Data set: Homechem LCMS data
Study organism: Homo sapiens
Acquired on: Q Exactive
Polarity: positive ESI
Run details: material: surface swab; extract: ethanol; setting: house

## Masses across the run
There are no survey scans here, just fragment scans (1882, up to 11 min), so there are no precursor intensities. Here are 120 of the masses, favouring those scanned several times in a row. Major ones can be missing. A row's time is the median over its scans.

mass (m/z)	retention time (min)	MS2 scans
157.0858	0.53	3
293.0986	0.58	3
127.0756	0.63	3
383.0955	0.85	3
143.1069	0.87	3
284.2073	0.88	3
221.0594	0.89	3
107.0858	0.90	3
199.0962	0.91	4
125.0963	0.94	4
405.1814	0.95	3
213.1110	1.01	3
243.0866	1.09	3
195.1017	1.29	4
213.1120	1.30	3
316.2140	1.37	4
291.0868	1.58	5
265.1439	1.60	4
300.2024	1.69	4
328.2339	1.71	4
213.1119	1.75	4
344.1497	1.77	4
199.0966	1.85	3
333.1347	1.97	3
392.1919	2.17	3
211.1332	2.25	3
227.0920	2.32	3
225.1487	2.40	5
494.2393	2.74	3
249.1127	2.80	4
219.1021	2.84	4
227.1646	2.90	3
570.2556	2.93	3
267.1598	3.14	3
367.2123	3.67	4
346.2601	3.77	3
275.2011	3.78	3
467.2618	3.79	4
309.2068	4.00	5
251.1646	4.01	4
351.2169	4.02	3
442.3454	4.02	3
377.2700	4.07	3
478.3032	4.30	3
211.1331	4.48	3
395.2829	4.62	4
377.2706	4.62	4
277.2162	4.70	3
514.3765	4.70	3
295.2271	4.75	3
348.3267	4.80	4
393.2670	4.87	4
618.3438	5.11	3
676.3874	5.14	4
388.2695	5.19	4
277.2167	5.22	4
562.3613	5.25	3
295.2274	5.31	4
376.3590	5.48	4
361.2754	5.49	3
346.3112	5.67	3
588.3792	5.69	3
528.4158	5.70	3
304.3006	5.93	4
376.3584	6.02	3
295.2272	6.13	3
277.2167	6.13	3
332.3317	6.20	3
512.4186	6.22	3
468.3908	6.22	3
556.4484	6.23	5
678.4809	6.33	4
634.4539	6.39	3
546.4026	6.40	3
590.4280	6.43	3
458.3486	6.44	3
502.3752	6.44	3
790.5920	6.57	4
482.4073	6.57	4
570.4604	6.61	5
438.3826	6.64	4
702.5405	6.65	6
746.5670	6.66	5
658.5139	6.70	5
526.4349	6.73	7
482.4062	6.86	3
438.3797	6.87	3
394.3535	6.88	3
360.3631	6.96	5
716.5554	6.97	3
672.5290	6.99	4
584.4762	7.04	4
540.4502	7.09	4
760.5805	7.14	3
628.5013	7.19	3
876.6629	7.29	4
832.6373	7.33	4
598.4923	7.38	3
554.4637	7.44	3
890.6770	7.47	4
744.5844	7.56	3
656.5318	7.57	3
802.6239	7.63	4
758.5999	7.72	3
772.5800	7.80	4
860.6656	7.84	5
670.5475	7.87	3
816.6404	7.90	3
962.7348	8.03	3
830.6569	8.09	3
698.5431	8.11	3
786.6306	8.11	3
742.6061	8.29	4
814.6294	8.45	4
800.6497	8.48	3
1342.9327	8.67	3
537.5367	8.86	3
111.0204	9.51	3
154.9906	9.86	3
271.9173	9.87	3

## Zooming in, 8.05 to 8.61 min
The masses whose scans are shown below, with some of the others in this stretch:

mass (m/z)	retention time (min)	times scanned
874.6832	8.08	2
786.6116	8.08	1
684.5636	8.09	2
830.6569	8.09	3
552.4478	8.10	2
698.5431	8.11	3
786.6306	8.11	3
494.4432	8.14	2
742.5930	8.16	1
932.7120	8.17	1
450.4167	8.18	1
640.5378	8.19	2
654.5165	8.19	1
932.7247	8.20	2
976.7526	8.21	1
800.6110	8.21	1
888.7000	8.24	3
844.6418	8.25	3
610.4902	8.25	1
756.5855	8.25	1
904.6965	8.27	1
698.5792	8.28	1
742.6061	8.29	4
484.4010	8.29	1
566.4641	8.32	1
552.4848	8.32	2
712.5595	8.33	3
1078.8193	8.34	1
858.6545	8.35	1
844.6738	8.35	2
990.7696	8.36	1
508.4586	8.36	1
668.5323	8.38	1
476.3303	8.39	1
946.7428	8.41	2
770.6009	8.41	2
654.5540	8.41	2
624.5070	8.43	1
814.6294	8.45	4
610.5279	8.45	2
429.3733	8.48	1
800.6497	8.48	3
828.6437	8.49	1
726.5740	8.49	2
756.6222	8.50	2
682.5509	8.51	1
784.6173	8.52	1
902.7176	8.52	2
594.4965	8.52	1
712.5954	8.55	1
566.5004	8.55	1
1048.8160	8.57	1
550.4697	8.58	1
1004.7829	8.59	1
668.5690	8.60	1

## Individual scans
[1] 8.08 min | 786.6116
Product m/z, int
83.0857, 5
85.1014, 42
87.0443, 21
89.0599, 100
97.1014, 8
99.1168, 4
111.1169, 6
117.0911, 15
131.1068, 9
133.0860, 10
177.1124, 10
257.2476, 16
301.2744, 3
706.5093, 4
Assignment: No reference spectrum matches. Formula: undetermined. By mass alone: 133.0860 C6H13O3+, 131.1068 C7H15O2+, 117.0911 C6H13O2+, 111.1169 C8H15+, 97.1014 C7H13+, 89.0599 C4H9O2+, 87.0443 C4H7O2+, 85.1014 C6H13+, 83.0857 C6H11+. Commonly read as 89.0599 (polyethylene glycol unit), though other structures fit.

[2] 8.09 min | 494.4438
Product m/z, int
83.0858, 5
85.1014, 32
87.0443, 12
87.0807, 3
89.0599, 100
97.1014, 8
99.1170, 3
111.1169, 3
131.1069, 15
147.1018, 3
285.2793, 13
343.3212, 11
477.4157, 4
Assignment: [M+NH4]+ of C27H56O6; a weak lead is CCCCCCCCCCCCCCOCC(C)OCC(C)OCC(C)OCCOCCO or something close to it. Estimated probability 0.51.
Peak assignments:
83.0858 = C6H11+
85.1014 = C6H13+
87.0443 = C4H7O2+
97.1014 = C7H13+
131.1069 = C7H15O2+
Structure candidates for C27H56O6 [M+NH4]+, most likely first:
CCCCCCCCCCCCCCOCC(C)OCC(C)OCC(C)OCCOCCO 0.25
CCCCCCCCCCCCCCOCCOCCOCC(C)OCCOCCOCC (in silico) 0.04
not listed 0.71

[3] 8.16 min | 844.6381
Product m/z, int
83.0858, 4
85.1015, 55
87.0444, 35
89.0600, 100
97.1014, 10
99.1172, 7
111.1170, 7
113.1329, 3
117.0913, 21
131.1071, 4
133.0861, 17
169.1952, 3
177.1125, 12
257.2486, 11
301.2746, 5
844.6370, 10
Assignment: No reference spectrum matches. Formula: undetermined. By mass alone: 133.0861 C6H13O3+, 117.0913 C6H13O2+, 111.1170 C8H15+, 99.1172 C7H15+, 97.1014 C7H13+, 89.0600 C4H9O2+, 87.0444 C4H7O2+, 85.1015 C6H13+. Commonly read as 133.0861 (polyethylene glycol unit), 89.0600 (polyethylene glycol unit), though other structures fit.

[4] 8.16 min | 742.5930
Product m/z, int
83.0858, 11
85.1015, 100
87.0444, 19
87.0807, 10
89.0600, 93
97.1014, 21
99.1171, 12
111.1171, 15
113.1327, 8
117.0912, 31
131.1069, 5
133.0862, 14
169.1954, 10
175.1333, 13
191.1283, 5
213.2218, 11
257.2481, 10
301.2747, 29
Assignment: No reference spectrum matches. Formula: undetermined. By mass alone: 169.1954 C12H25+, 133.0862 C6H13O3+, 131.1069 C7H15O2+, 117.0912 C6H13O2+, 113.1327 C8H17+, 111.1171 C8H15+, 99.1171 C7H15+, 97.1014 C7H13+, 89.0600 C4H9O2+, 87.0807 C5H11O+, 87.0444 C4H7O2+, 85.1015 C6H13+, 83.0858 C6H11+. Commonly read as 89.0600 (polyethylene glycol unit), though other structures fit.

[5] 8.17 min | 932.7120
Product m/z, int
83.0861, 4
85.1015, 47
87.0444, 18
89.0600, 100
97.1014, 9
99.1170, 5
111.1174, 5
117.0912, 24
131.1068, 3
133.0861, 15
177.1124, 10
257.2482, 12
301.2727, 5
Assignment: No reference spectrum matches. Formula: undetermined. By mass alone: 133.0861 C6H13O3+, 117.0912 C6H13O2+, 99.1170 C7H15+, 97.1014 C7H13+, 89.0600 C4H9O2+, 87.0444 C4H7O2+, 85.1015 C6H13+. Commonly read as 89.0600 (polyethylene glycol unit), though other structures fit.

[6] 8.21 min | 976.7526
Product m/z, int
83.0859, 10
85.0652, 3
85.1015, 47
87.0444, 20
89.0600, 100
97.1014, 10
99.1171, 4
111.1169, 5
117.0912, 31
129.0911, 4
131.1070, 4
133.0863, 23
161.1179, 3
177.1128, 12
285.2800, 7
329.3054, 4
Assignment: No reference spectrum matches. Formula: undetermined. By mass alone: 133.0863 C6H13O3+, 117.0912 C6H13O2+, 97.1014 C7H13+, 89.0600 C4H9O2+, 87.0444 C4H7O2+, 85.1015 C6H13+, 83.0859 C6H11+. Commonly read as 133.0863 (polyethylene glycol unit), 89.0600 (polyethylene glycol unit), though other structures fit.

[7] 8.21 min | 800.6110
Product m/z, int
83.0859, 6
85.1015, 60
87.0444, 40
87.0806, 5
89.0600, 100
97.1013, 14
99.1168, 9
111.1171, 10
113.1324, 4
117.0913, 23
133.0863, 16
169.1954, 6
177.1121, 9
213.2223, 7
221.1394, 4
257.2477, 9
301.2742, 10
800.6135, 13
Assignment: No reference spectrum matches. Formula: undetermined. By mass alone: 169.1954 C12H25+, 133.0863 C6H13O3+, 117.0913 C6H13O2+, 111.1171 C8H15+, 99.1168 C7H15+, 97.1013 C7H13+, 89.0600 C4H9O2+, 87.0444 C4H7O2+, 85.1015 C6H13+, 83.0859 C6H11+. Commonly read as 133.0863 (polyethylene glycol unit), 89.0600 (polyethylene glycol unit), though other structures fit.

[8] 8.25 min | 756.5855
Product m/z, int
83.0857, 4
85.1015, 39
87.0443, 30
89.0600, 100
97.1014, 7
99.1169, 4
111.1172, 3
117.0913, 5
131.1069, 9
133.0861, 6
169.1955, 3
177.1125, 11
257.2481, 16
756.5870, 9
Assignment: C39H82NO12+; most likely C39H78O12 as [M+NH4]+. No structure assigned. Estimated probability 0.84.
Peak assignments:
85.1015 = C6H13+
87.0443 = C4H7O2+
89.0600 = C4H9O2+
97.1014 = C7H13+
99.1169 = C7H15+
117.0913 = C6H13O2+
131.1069 = C7H15O2+
133.0861 = C6H13O3+
177.1125 = C8H17O4+
257.2481 = C16H33O2+
756.5870 = precursor

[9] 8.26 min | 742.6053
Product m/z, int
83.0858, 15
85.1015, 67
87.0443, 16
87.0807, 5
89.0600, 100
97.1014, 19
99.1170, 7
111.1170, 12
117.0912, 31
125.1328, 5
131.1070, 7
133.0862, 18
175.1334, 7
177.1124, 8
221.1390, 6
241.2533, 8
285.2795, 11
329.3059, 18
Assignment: C39H84NO11+; most likely C39H80O11 as [M+NH4]+. No structure assigned. Estimated probability 0.87. Likely class: Organooxygen compounds.
Peak assignments:
83.0858 = C6H11+
85.1015 = C6H13+
87.0443 = C4H7O2+
87.0807 = C5H11O+
97.1014 = C7H13+
99.1170 = C7H15+
111.1170 = C8H15+
117.0912 = C6H13O2+
125.1328 = C9H17+
131.1070 = C7H15O2+
175.1334 = C9H19O3+
241.2533 = C16H33O+
285.2795 = C18H37O2+
329.3059 = C20H41O3+

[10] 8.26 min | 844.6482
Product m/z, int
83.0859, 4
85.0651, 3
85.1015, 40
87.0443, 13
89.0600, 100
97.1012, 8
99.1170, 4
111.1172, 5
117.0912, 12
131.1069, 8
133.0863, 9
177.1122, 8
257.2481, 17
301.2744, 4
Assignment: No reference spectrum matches. Formula: undetermined. By mass alone: 133.0863 C6H13O3+, 131.1069 C7H15O2+, 117.0912 C6H13O2+, 111.1172 C8H15+, 97.1012 C7H13+, 89.0600 C4H9O2+, 87.0443 C4H7O2+, 85.1015 C6H13+. Commonly read as 89.0600 (polyethylene glycol unit), though other structures fit.

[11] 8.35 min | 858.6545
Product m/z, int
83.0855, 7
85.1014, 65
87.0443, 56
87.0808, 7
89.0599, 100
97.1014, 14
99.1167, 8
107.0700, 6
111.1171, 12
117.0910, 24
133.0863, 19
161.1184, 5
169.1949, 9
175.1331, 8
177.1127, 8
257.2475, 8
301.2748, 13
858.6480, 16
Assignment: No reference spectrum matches. Formula: undetermined. By mass alone: 169.1949 C12H25+, 133.0863 C6H13O3+, 117.0910 C6H13O2+, 111.1171 C8H15+, 107.0700 C4H11O3+, 99.1167 C7H15+, 97.1014 C7H13+, 89.0599 C4H9O2+, 87.0808 C5H11O+, 87.0443 C4H7O2+, 85.1014 C6H13+, 83.0855 C6H11+. Commonly read as 133.0863 (polyethylene glycol unit), 89.0599 (polyethylene glycol unit), though other structures fit.

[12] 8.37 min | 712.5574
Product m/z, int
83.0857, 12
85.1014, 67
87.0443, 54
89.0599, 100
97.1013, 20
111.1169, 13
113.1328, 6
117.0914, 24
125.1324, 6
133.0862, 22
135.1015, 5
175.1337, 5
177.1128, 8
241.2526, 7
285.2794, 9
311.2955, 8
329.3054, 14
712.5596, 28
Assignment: C37H78NO11+; most likely C37H74O11 as [M+NH4]+. No structure assigned. Estimated probability 0.86.
Peak assignments:
83.0857 = C6H11+
85.1014 = C6H13+
87.0443 = C4H7O2+
97.1013 = C7H13+
111.1169 = C8H15+
113.1328 = C8H17+
117.0914 = C6H13O2+
125.1324 = C9H17+
135.1015 = C6H15O3+
175.1337 = C9H19O3+
241.2526 = C16H33O+
285.2794 = C18H37O2+
311.2955 = C20H39O2+
329.3054 = C20H41O3+
712.5596 = precursor

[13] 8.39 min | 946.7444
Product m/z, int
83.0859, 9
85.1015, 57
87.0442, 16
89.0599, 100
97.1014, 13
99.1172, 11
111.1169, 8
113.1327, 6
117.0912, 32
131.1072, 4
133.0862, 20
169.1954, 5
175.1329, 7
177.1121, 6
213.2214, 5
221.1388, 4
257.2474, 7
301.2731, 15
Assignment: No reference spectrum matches. Formula: undetermined. By mass alone: 169.1954 C12H25+, 133.0862 C6H13O3+, 117.0912 C6H13O2+, 113.1327 C8H17+, 111.1169 C8H15+, 99.1172 C7H15+, 97.1014 C7H13+, 89.0599 C4H9O2+, 87.0442 C4H7O2+, 85.1015 C6H13+, 83.0859 C6H11+. Commonly read as 133.0862 (polyethylene glycol unit), 89.0599 (polyethylene glycol unit), though other structures fit.

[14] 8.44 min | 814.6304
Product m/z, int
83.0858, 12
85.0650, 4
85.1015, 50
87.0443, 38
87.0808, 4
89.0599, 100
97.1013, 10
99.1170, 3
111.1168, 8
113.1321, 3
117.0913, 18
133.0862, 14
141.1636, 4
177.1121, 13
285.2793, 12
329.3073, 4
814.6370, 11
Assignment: C42H88NO13+; most likely C42H84O13 as [M+NH4]+. No structure assigned. This scan alone may not settle the call. Estimated probability 0.81.
Peak assignments:
83.0858 = C6H11+
85.1015 = C6H13+
87.0443 = C4H7O2+
89.0599 = C4H9O2+
97.1013 = C7H13+
111.1168 = C8H15+
117.0913 = C6H13O2+
133.0862 = C6H13O3+
141.1636 = C10H21+
177.1121 = C8H17O4+
285.2793 = C18H37O2+
Structure candidates for C42H84O13 [M+NH4]+, most likely first:
CCCCCCCCC=CCCCCCCCCOCCOCCOCCOCCOCCOCCOCCOCCOCCOCCOCCOCCO (in silico) 0.11
not listed 0.89

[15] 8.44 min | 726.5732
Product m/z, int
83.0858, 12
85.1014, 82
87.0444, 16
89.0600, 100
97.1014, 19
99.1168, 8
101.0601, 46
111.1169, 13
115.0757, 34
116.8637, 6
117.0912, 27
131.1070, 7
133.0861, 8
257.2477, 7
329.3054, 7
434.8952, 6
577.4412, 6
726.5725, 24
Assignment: C38H80NO11+; most likely C38H76O11 as [M+NH4]+. No structure assigned. Estimated probability 0.86.
Peak assignments:
83.0858 = C6H11+
85.1014 = C6H13+
87.0444 = C4H7O2+
97.1014 = C7H13+
99.1168 = C7H15+
101.0601 = C5H9O2+
111.1169 = C8H15+
115.0757 = C6H11O2+
117.0912 = C6H13O2+
131.1070 = C7H15O2+
257.2477 = C16H33O2+
329.3054 = C20H41O3+
726.5725 = precursor

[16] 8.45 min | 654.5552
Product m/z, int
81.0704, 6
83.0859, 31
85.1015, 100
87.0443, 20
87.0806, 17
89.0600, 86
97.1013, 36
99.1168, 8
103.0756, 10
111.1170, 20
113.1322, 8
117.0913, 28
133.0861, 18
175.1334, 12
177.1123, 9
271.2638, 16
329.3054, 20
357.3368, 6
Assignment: C35H76NO9+; most likely C35H72O9 as [M+NH4]+. No structure assigned. Estimated probability 0.83. Likely class: Organooxygen compounds.
Peak assignments:
81.0704 = C6H9+
83.0859 = C6H11+
85.1015 = C6H13+
87.0443 = C4H7O2+
87.0806 = C5H11O+
97.1013 = C7H13+
99.1168 = C7H15+
103.0756 = C5H11O2+
111.1170 = C8H15+
113.1322 = C8H17+
117.0913 = C6H13O2+
175.1334 = C9H19O3+
271.2638 = C17H35O2+
329.3054 = C20H41O3+
357.3368 = C22H45O3+
Structure candidates for C35H72O9 [M+NH4]+, most likely first:
CCCCCCCCCCCCCCOCCOCCOCCOC(C)COC(C)COC(C)COC(C)COC(C)CO (in silico) 0.12
not listed 0.88

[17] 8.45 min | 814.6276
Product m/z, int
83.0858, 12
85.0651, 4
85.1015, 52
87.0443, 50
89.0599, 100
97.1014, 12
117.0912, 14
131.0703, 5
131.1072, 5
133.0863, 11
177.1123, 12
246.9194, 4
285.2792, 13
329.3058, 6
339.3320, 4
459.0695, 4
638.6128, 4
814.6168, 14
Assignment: C42H88NO13+; most likely C42H84O13 as [M+NH4]+. No structure assigned. This scan alone may not settle the call. Estimated probability 0.86.
Peak assignments:
83.0858 = C6H11+
85.0651 = C5H9O+
85.1015 = C6H13+
87.0443 = C4H7O2+
89.0599 = C4H9O2+
97.1014 = C7H13+
117.0912 = C6H13O2+
131.0703 = C6H11O3+
131.1072 = C7H15O2+
133.0863 = C6H13O3+
177.1123 = C8H17O4+
285.2792 = C18H37O2+
329.3058 = C20H41O3+
814.6168 = precursor
Structure candidates for C42H84O13 [M+NH4]+, most likely first:
CCCCCCCCC=CCCCCCCCCOCCOCCOCCOCCOCCOCCOCCOCCOCCOCCOCCOCCO (in silico) 0.11
not listed 0.89

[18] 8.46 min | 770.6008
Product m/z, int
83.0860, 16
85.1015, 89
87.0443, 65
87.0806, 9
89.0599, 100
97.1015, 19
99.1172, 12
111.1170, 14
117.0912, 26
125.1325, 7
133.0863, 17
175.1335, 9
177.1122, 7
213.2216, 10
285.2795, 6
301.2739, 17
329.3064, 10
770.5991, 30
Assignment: Best ion formula, uncertain: C40H84NO12+. Estimated probability 0.58.
Peak assignments:
83.0860 = C6H11+
85.1015 = C6H13+
87.0443 = C4H7O2+
87.0806 = C5H11O+
89.0599 = C4H9O2+
97.1015 = C7H13+
99.1172 = C7H15+
111.1170 = C8H15+
117.0912 = C6H13O2+
125.1325 = C9H17+
133.0863 = C6H13O3+
175.1335 = C9H19O3+
177.1122 = C8H17O4+
213.2216 = C14H29O+
285.2795 = C18H37O2+
301.2739 = C18H37O3+
329.3064 = C20H41O3+
770.5991 = precursor

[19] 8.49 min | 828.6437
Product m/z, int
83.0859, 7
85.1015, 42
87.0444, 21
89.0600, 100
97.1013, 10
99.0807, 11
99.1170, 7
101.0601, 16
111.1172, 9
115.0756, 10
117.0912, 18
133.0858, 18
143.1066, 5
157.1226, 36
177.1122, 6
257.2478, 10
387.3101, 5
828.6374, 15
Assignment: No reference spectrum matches. Formula: undetermined. By mass alone: 157.1226 C9H17O2+, 143.1066 C8H15O2+, 117.0912 C6H13O2+, 115.0756 C6H11O2+, 111.1172 C8H15+, 101.0601 C5H9O2+, 99.1170 C7H15+, 99.0807 C6H11O+, 97.1013 C7H13+, 89.0600 C4H9O2+, 87.0444 C4H7O2+, 85.1015 C6H13+, 83.0859 C6H11+. Commonly read as 89.0600 (polyethylene glycol unit), though other structures fit.

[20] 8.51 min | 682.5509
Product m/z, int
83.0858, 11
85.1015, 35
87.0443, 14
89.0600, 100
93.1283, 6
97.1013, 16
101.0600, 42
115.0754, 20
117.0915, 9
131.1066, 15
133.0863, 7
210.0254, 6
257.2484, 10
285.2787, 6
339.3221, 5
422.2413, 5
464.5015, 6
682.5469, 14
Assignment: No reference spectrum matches. Formula: undetermined. By mass alone: 133.0863 C6H13O3+, 131.1066 C7H15O2+, 117.0915 C6H13O2+, 115.0754 C6H11O2+, 101.0600 C5H9O2+, 97.1013 C7H13+, 89.0600 C4H9O2+, 87.0443 C4H7O2+, 85.1015 C6H13+, 83.0858 C6H11+. Commonly read as 89.0600 (polyethylene glycol unit), though other structures fit.

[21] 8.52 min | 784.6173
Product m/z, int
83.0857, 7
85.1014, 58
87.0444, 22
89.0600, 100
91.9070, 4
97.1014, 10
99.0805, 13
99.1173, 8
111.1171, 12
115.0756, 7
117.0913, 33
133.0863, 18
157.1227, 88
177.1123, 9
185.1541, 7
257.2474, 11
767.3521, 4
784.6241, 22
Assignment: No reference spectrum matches. Formula: undetermined. By mass alone: 157.1227 C9H17O2+, 133.0863 C6H13O3+, 117.0913 C6H13O2+, 115.0756 C6H11O2+, 111.1171 C8H15+, 99.1173 C7H15+, 99.0805 C6H11O+, 97.1014 C7H13+, 89.0600 C4H9O2+, 87.0444 C4H7O2+, 85.1014 C6H13+, 83.0857 C6H11+. Commonly read as 133.0863 (polyethylene glycol unit), 89.0600 (polyethylene glycol unit), though other structures fit.

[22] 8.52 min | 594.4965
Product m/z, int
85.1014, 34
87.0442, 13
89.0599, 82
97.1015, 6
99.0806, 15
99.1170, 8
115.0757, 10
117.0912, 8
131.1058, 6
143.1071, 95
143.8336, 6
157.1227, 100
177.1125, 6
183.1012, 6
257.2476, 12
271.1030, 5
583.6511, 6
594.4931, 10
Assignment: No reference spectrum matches. Candidate ion formulas, none certain: C32H68NO8+, score 0.54. Top candidate: [M+NH4]+ of C32H64O8. Under C32H68NO8+: assigned product ions: 257.2476 C16H33O2+, 183.1012 C10H15O3+, 157.1227 C9H17O2+, 143.1071 C8H15O2+, 117.0912 C6H13O2+, 115.0757 C6H11O2+, 99.1170 C7H15+, 99.0806 C6H11O+, 97.1015 C7H13+, 87.0442 C4H7O2+, 85.1014 C6H13+.

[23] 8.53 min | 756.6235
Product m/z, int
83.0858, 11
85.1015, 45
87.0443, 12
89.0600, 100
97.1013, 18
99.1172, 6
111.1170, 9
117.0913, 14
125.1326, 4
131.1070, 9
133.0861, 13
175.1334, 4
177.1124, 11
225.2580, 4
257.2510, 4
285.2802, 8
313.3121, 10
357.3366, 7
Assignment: C40H86NO11+; most likely C40H82O11 as [M+NH4]+. No structure assigned. Estimated probability 0.81.
Peak assignments:
83.0858 = C6H11+
85.1015 = C6H13+
87.0443 = C4H7O2+
97.1013 = C7H13+
99.1172 = C7H15+
111.1170 = C8H15+
117.0913 = C6H13O2+
125.1326 = C9H17+
131.1070 = C7H15O2+
285.2802 = C18H37O2+
357.3366 = C22H45O3+
Structure candidates for C40H82O11 [M+NH4]+, most likely first:
CCCCCCCCCCCCCCOCCOCCOCCOCCOCCOCCOCCOCCOCCOCCOCCCCCC (in silico) 0.05
CCCCCCCCCCCCCCOCC(C)OCC(C)OCC(C)OCC(C)OCC(C)OCC(C)OCCOCCOCCOCCO 0.05
not listed 0.90

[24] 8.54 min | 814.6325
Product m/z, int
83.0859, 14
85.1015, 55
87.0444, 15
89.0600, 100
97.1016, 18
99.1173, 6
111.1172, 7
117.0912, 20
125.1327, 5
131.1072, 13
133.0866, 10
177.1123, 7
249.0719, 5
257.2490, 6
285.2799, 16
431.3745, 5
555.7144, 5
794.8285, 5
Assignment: Best ion formula, uncertain: C46H89NO8P+. The call may need more than this one scan. Estimated probability 0.59.
Peak assignments:
83.0859 = C6H11+
85.1015 = C6H13+
87.0444 = C4H7O2+
97.1016 = C7H13+
99.1173 = C7H15+
111.1172 = C8H15+
117.0912 = C6H13O2+
125.1327 = C9H17+
131.1072 = C7H15O2+
257.2490 = C16H33O2+
285.2799 = C18H37O2+
431.3745 = C25H51O5+

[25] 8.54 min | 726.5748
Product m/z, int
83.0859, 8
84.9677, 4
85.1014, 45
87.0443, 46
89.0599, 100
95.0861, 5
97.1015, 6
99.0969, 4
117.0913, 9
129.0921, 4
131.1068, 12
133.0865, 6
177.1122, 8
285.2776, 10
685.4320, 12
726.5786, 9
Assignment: C38H80NO11+; most likely C38H76O11 as [M+NH4]+. No structure assigned. Estimated probability 0.89.
Peak assignments:
83.0859 = C6H11+
85.1014 = C6H13+
87.0443 = C4H7O2+
95.0861 = C7H11+
97.1015 = C7H13+
117.0913 = C6H13O2+
129.0921 = C7H13O2+
131.1068 = C7H15O2+
726.5786 = precursor

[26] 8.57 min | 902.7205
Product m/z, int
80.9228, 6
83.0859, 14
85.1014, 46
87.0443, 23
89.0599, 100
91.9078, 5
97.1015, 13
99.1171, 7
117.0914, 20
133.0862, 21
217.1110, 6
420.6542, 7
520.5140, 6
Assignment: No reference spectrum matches. Formula: undetermined. By mass alone: 133.0862 C6H13O3+, 117.0914 C6H13O2+, 99.1171 C7H15+, 97.1015 C7H13+, 89.0599 C4H9O2+, 87.0443 C4H7O2+, 85.1014 C6H13+, 83.0859 C6H11+. Commonly read as 133.0862 (polyethylene glycol unit), 89.0599 (polyethylene glycol unit), though other structures fit.

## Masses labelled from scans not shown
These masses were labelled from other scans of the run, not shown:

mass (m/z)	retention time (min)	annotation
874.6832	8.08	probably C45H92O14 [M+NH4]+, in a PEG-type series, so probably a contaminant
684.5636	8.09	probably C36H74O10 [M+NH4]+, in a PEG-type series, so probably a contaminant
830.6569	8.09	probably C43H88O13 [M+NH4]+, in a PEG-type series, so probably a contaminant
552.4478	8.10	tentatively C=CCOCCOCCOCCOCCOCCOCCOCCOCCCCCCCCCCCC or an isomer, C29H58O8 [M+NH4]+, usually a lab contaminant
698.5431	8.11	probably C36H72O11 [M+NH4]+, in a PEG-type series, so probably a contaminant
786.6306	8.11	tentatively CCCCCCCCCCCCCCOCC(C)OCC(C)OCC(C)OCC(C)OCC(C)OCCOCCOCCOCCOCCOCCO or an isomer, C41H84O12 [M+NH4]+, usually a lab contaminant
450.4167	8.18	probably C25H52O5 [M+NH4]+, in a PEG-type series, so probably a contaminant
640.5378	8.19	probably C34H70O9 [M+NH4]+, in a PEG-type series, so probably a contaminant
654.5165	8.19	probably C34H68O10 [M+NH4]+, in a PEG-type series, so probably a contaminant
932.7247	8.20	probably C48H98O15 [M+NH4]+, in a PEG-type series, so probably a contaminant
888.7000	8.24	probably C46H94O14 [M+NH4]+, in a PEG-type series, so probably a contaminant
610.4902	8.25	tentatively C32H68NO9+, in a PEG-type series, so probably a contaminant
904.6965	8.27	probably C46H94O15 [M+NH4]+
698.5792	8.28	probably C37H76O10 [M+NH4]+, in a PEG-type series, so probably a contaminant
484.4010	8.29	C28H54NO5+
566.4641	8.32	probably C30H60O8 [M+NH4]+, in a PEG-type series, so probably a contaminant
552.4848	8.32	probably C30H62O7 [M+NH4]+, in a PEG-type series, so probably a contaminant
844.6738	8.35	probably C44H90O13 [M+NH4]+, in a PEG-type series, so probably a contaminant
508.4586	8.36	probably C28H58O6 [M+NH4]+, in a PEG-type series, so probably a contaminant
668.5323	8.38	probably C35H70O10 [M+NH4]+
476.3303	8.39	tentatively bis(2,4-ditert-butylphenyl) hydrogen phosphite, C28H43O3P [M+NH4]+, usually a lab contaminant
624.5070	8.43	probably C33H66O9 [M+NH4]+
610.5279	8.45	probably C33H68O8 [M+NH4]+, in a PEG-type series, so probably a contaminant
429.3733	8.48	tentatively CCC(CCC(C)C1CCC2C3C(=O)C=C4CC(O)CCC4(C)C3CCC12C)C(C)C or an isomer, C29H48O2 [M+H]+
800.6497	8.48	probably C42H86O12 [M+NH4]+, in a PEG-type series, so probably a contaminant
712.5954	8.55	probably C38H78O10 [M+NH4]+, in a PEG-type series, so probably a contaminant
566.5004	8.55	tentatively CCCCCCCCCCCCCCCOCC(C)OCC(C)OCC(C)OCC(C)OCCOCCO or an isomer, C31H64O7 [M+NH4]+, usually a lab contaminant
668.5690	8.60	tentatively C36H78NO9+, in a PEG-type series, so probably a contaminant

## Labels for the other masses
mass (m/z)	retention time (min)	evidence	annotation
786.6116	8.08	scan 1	not assigned
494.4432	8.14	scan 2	tentatively CCCCCCCCCCCCCCOCC(C)OCC(C)OCC(C)OCCOCCO or an isomer, C27H56O6 [M+NH4]+, usually a lab contaminant
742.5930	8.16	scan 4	not assigned
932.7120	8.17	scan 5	not assigned
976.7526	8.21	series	likely an ethoxylated polymer, one of a series with steps of C2H4O
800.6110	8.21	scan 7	not assigned
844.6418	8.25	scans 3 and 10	not assigned
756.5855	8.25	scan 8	probably C39H78O12 [M+NH4]+
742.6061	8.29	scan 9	probably C39H80O11 [M+NH4]+, in a PEG-type series, so probably a contaminant
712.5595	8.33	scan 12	probably C37H74O11 [M+NH4]+
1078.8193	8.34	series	likely an ethoxylated polymer, one of a series with steps of C2H4O
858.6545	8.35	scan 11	not assigned
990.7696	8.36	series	likely an ethoxylated polymer, one of a series with steps of C2H4O
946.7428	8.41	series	likely an ethoxylated polymer, one of a series with steps of C2H4O
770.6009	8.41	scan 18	tentatively C40H84NO12+
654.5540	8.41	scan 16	probably C35H72O9 [M+NH4]+, in a PEG-type series, so probably a contaminant
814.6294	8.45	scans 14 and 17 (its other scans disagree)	probably C42H84O13 [M+NH4]+
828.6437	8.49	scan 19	not assigned
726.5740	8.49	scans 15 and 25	probably C38H76O11 [M+NH4]+
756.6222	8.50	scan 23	probably C40H82O11 [M+NH4]+, in a PEG-type series, so probably a contaminant
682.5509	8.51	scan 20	not assigned
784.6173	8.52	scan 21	not assigned
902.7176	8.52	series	likely an ethoxylated polymer, one of a series with steps of C2H4O
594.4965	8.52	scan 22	not assigned
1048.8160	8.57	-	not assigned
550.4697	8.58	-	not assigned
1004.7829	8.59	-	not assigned